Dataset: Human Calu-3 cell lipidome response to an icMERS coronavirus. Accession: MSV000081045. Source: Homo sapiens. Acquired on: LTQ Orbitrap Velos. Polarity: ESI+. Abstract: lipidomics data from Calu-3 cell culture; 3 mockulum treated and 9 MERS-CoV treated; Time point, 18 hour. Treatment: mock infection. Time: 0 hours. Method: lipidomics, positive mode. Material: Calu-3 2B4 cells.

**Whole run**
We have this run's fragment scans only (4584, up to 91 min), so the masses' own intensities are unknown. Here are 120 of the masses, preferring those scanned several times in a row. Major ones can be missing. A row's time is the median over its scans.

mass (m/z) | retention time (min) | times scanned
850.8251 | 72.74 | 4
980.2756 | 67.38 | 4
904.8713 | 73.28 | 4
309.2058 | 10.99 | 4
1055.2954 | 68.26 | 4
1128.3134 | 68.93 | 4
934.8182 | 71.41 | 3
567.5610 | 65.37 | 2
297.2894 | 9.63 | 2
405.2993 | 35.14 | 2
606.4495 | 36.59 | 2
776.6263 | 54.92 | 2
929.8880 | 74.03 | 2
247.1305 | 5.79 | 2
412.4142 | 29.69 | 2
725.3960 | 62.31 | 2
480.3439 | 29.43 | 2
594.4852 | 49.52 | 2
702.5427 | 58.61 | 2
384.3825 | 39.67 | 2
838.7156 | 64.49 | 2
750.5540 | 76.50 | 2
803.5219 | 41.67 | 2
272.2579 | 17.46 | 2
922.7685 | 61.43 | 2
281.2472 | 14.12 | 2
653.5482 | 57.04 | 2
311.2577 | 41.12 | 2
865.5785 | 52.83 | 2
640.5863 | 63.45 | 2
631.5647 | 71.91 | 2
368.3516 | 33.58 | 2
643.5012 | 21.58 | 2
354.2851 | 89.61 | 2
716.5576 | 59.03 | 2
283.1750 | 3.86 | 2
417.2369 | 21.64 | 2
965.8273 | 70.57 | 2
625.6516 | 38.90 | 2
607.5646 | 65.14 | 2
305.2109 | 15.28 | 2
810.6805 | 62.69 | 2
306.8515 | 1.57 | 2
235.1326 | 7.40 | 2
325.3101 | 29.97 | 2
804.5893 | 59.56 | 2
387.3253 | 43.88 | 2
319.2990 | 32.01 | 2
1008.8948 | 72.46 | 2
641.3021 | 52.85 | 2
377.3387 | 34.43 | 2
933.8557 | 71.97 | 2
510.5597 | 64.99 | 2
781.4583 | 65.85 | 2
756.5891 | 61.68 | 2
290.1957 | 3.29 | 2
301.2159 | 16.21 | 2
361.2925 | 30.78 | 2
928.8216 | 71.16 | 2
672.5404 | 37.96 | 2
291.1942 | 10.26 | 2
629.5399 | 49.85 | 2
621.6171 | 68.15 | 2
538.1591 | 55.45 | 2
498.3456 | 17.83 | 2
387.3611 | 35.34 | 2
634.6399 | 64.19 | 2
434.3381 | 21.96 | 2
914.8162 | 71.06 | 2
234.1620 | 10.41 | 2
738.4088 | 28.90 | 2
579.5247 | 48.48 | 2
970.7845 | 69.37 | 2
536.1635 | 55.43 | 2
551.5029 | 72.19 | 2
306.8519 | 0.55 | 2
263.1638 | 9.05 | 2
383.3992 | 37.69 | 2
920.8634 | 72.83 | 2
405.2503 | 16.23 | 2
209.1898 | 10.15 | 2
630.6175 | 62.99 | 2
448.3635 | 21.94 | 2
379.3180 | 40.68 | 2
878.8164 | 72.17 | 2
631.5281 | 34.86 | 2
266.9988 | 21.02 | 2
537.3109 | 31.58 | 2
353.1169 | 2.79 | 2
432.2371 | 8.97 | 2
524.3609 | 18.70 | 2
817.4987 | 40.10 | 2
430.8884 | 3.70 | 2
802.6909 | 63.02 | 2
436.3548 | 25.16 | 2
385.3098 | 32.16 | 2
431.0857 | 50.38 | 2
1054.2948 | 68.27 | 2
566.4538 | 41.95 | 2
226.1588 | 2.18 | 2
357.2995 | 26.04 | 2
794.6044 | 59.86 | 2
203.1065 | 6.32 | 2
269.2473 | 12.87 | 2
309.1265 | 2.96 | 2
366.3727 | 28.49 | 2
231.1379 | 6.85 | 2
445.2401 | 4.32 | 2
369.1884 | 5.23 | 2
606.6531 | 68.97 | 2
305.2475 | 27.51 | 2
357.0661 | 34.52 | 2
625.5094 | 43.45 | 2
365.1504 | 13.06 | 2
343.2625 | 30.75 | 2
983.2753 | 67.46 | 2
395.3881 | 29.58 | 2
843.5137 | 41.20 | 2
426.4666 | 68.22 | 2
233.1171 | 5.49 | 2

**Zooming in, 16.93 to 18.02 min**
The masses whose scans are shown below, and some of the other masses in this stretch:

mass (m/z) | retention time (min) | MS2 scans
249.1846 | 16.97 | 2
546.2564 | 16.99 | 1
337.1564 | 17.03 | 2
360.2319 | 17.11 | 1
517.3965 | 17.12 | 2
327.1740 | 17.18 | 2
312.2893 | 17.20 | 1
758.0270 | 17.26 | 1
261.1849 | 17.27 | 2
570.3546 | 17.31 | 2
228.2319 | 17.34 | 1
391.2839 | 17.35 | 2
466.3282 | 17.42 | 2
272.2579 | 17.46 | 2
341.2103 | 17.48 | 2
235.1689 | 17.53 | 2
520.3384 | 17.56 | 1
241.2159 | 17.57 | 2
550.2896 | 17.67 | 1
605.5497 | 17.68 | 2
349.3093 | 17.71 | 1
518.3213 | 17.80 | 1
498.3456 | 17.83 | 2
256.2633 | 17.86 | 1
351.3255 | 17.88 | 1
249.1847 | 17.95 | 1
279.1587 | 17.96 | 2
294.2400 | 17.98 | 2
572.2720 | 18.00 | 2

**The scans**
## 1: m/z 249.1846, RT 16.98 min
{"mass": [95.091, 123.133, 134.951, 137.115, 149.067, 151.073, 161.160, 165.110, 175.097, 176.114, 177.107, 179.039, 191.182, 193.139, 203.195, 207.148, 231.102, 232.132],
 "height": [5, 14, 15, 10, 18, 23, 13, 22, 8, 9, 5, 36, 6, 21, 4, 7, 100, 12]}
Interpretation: Composition C16H25O2+; not identified further. This scan alone may not settle the call. Some main peaks are unassigned, so the spectrum may be mixed.

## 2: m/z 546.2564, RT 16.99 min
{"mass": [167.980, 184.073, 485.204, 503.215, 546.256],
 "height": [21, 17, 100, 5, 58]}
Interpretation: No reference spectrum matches. Formula candidates: C29H37N3NaO6+ 0.19.

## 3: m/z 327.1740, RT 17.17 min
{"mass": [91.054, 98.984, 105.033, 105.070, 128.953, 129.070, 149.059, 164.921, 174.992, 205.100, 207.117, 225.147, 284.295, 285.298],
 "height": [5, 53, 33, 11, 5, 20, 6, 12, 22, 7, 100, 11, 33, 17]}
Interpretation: Ion formula probably C24H23O+. (p = 0.57).
Peak formulas, by exact mass: 207.117: C16H15+ (C8H8O lost); 205.100: C16H13+ (C8H10O lost); 129.070: C10H9+ (C14H14O lost); 105.070: C8H9+; 105.033: C7H5O+; 91.054: C7H7+
Possible structures for C24H22O [M+H]+ (probability): O=C(CC(CC=Cc1ccccc1)c1ccccc1)c1ccccc1 (in silico), p=0.15; none of these, p=0.85

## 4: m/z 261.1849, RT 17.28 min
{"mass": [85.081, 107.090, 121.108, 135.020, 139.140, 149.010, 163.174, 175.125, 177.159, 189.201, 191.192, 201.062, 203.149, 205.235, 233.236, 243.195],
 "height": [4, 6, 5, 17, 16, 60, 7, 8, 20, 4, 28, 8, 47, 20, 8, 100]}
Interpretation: Composition C17H25O2+; not identified further. This scan alone may not settle the call. Some main peaks are unassigned, so the spectrum may be mixed.

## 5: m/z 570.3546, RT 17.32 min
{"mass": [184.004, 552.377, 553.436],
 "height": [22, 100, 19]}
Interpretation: Composition C30H53NO7P+; not identified further. This scan alone may not settle the call. Some main peaks are unassigned, so the spectrum may be mixed.

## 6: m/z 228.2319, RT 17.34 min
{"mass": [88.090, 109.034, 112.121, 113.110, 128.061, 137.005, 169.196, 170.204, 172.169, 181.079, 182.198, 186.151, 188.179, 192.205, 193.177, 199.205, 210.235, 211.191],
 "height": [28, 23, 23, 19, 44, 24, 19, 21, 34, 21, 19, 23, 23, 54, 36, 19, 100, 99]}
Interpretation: Ion formula probably C14H30NO+. Some main peaks are unassigned, so the spectrum may be mixed.

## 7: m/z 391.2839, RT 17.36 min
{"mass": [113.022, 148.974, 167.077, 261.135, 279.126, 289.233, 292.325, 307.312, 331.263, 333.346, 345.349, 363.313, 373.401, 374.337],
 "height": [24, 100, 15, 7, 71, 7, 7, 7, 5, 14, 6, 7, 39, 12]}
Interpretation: Ion formula probably C24H39O4+. Some main peaks are unassigned, so the spectrum may be mixed.

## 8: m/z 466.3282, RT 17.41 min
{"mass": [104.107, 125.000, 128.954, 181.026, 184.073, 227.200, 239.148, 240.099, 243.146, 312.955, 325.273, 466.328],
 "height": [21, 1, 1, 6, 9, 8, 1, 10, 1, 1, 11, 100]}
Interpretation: Ion C23H49NO6P+, likely [M+H]+ of C23H48NO6P; structure open. (p = 0.96).
Peak formulas, by exact mass: 466.328: precursor; 325.273: C20H37O3+; 240.099: C8H19NO5P+; 227.200: C14H27O2+; 184.073: C5H15NO4P+; 181.026: C5H10O5P+; 125.000: C2H6O4P+; 104.107: C5H14NO+

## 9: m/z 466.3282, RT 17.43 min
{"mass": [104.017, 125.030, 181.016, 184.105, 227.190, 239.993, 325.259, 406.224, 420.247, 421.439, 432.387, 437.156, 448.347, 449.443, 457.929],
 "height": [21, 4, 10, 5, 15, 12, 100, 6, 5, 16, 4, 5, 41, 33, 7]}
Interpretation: Composition C23H49NO6P+; not identified further. This scan alone may not settle the call.

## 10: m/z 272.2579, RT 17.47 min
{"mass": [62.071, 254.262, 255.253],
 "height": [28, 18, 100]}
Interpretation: Composition C16H34NO2+; not identified further.

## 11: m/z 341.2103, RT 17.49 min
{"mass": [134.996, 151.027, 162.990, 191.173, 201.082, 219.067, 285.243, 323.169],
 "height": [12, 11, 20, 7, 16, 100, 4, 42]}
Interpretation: Composition C22H29O3+; not identified further. This scan alone may not settle the call. Some main peaks are unassigned, so the spectrum may be mixed.

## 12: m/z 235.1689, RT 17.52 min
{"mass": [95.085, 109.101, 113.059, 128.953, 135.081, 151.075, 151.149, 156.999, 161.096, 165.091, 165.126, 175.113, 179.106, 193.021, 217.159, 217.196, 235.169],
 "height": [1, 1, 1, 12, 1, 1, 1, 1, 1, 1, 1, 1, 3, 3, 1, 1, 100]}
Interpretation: Ion C15H23O2+, likely [M+H]+ of C15H22O2; structure open.

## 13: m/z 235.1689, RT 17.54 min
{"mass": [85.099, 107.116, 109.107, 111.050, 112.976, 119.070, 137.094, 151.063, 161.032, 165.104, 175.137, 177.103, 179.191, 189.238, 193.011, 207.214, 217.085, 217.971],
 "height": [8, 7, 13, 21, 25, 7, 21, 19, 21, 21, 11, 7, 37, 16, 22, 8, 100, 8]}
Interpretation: Ion formula probably C15H23O2+. This scan alone may not settle the call. Some main peaks are unassigned, so the spectrum may be mixed.

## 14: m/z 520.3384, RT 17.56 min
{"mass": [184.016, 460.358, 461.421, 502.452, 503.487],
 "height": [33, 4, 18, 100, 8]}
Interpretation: Composition C26H51NO7P+; not identified further. This scan alone may not settle the call. Some main peaks are unassigned, so the spectrum may be mixed.

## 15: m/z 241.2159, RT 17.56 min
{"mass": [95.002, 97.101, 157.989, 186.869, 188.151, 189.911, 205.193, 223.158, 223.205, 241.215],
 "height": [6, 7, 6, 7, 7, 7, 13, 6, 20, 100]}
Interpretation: Ion formula probably C15H29O2+.

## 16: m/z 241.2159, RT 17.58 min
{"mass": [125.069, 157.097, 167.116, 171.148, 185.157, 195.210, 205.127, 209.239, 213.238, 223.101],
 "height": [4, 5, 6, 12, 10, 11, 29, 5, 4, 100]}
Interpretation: Ion formula probably C15H29O2+. Some main peaks are unassigned, so the spectrum may be mixed.

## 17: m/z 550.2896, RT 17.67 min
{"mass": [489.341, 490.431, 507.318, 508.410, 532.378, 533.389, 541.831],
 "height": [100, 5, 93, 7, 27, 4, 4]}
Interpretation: Composition C27H46NNaO7P+; not identified further. This scan alone may not settle the call. Some main peaks are unassigned, so the spectrum may be mixed.

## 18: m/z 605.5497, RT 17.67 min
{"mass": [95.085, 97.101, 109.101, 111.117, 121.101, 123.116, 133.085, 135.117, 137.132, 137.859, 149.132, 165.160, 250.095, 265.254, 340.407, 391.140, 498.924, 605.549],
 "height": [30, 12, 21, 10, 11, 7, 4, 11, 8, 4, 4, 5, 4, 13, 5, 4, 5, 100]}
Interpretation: Ion C39H73O4+, likely [M+H-H2O]+ of C39H74O5; structure open. (p = 0.90).
Peak formulas, by exact mass: 605.549: precursor; 149.132: C11H17+; 137.132: C10H17+; 135.117: C10H15+; 123.116: C9H15+; 121.101: C9H13+; 111.117: C8H15+; 109.101: C8H13+; 97.101: C7H13+; 95.085: C7H11+

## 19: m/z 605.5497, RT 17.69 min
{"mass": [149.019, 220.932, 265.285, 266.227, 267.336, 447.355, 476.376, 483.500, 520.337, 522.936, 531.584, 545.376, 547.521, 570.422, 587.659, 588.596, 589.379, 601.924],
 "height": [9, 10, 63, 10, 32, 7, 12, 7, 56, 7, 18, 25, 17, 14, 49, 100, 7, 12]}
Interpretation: Composition C39H73O4+; not identified further. This scan alone may not settle the call. Some main peaks are unassigned, so the spectrum may be mixed.

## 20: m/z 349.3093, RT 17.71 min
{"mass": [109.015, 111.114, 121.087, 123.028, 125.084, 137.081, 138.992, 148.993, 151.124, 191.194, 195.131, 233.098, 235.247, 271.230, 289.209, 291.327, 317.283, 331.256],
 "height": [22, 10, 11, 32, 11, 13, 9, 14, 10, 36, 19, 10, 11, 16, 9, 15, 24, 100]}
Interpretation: Composition C23H41O2+; not identified further. This scan alone may not settle the call. Some main peaks are unassigned, so the spectrum may be mixed.

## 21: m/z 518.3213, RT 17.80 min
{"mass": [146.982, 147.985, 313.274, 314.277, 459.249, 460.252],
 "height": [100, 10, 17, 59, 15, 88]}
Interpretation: Tentatively the lipid LPC 16:0 (C24H50NO7P, [M+Na]+).

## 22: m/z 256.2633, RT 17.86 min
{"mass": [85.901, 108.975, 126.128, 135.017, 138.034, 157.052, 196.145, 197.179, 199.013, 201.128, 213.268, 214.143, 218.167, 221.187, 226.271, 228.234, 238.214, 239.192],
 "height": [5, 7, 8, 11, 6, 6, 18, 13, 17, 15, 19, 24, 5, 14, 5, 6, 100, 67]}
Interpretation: Ion formula probably C16H34NO+. This scan alone may not settle the call. Some main peaks are unassigned, so the spectrum may be mixed.

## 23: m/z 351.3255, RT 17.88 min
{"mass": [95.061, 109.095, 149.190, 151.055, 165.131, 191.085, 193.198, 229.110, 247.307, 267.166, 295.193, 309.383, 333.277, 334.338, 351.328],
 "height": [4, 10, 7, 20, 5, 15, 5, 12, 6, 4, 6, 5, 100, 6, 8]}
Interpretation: Ion formula probably C23H43O2+. This scan alone may not settle the call. Some main peaks are unassigned, so the spectrum may be mixed.

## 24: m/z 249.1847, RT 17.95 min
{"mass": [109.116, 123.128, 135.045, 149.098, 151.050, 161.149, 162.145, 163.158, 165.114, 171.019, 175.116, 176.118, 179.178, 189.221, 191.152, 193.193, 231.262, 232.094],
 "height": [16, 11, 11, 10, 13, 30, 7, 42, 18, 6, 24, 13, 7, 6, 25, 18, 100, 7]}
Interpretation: Composition C16H25O2+; not identified further. This scan alone may not settle the call. Some main peaks are unassigned, so the spectrum may be mixed.

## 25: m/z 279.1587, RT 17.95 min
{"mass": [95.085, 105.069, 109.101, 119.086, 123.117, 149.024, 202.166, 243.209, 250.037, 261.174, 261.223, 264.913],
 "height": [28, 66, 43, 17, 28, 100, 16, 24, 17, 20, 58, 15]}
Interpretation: Ion C16H23O4+, likely [M+H]+ of C16H22O4; structure open. (p = 0.80).
Peak formulas, by exact mass: 149.024: C8H5O3+ (C8H18O lost); 123.117: C9H15+ (C7H8O4 lost); 119.086: C9H11+ (C7H12O4 lost); 109.101: C8H13+ (C8H10O4 lost); 105.069: C8H9+ (C8H14O4 lost); 95.085: C7H11+ (C9H12O4 lost)
Possible structures for C16H22O4 [M+H]+ (probability): Dibutyl phthalate, CCCCOC(=O)c1ccccc1C(=O)OCCCC, p=0.09; Octyl hydrogen phthalate, CCCCCCCCOC(=O)c1ccccc1C(=O)O, p=0.04; none of these, p=0.87

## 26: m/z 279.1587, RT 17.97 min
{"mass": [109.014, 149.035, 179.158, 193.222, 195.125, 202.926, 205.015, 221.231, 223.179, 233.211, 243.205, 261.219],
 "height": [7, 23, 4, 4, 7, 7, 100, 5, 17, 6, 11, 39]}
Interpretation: Composition C16H23O4+; not identified further. This scan alone may not settle the call. Some main peaks are unassigned, so the spectrum may be mixed.

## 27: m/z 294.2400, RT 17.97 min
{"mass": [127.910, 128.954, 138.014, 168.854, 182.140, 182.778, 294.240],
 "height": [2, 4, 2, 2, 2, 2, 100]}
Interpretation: Ion formula probably C16H33NNaO2+. Another ion of the same compound would help confirm this.

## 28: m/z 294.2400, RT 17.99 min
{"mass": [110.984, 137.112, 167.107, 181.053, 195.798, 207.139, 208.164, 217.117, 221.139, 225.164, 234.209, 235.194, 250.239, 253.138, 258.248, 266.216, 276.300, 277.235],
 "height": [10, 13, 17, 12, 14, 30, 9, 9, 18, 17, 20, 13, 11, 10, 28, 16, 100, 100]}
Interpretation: Ion formula probably C16H33NNaO2+. Another ion of the same compound would help confirm this. Some main peaks are unassigned, so the spectrum may be mixed.

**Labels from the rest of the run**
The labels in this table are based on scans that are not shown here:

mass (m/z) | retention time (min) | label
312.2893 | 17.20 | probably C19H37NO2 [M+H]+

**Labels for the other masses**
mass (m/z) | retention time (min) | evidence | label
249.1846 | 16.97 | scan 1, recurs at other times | probably C16H25O2+ (the spectrum may be mixed) (perhaps background, or a peak's tail)
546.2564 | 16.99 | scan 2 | unknown
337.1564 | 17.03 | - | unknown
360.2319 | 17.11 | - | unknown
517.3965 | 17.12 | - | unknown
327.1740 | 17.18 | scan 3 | tentatively C24H23O+
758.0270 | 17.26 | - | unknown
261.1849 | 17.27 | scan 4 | probably C17H25O2+ (the spectrum may be mixed)
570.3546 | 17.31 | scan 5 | probably C30H53NO7P+ (the spectrum may be mixed)
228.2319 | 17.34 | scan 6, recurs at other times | tentatively C14H30NO+ (the spectrum may be mixed) (perhaps background, or a peak's tail)
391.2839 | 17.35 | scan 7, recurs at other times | tentatively C24H39O4+ (the spectrum may be mixed) (perhaps background, or a peak's tail)
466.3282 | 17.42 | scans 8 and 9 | probably C23H48NO6P [M+H]+
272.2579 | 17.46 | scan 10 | probably C16H34NO2+
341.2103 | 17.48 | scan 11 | probably C22H29O3+ (the spectrum may be mixed)
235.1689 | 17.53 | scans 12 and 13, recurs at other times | probably C15H22O2 [M+H]+ (perhaps background, or a peak's tail)
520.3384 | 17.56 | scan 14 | probably C26H51NO7P+ (the spectrum may be mixed)
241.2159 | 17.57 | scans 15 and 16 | tentatively C15H29O2+
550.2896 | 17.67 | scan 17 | probably C27H46NNaO7P+ (the spectrum may be mixed)
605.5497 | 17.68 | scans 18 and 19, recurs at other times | probably C39H74O5 [M+H-H2O]+ (perhaps background, or a peak's tail)
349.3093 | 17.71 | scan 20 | probably C23H41O2+ (the spectrum may be mixed)
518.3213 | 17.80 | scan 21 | tentatively LPC 16:0, C24H50NO7P [M+Na]+
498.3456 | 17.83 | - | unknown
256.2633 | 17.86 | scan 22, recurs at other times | tentatively C16H34NO+ (the spectrum may be mixed) (perhaps background, or a peak's tail)
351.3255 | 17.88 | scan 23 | tentatively C23H43O2+ (the spectrum may be mixed)
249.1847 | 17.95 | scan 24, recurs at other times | probably C16H25O2+ (the spectrum may be mixed) (perhaps background, or a peak's tail)
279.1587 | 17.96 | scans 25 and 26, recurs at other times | probably C16H22O4 [M+H]+ (perhaps background, or a peak's tail)
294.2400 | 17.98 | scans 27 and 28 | tentatively C16H33NNaO2+
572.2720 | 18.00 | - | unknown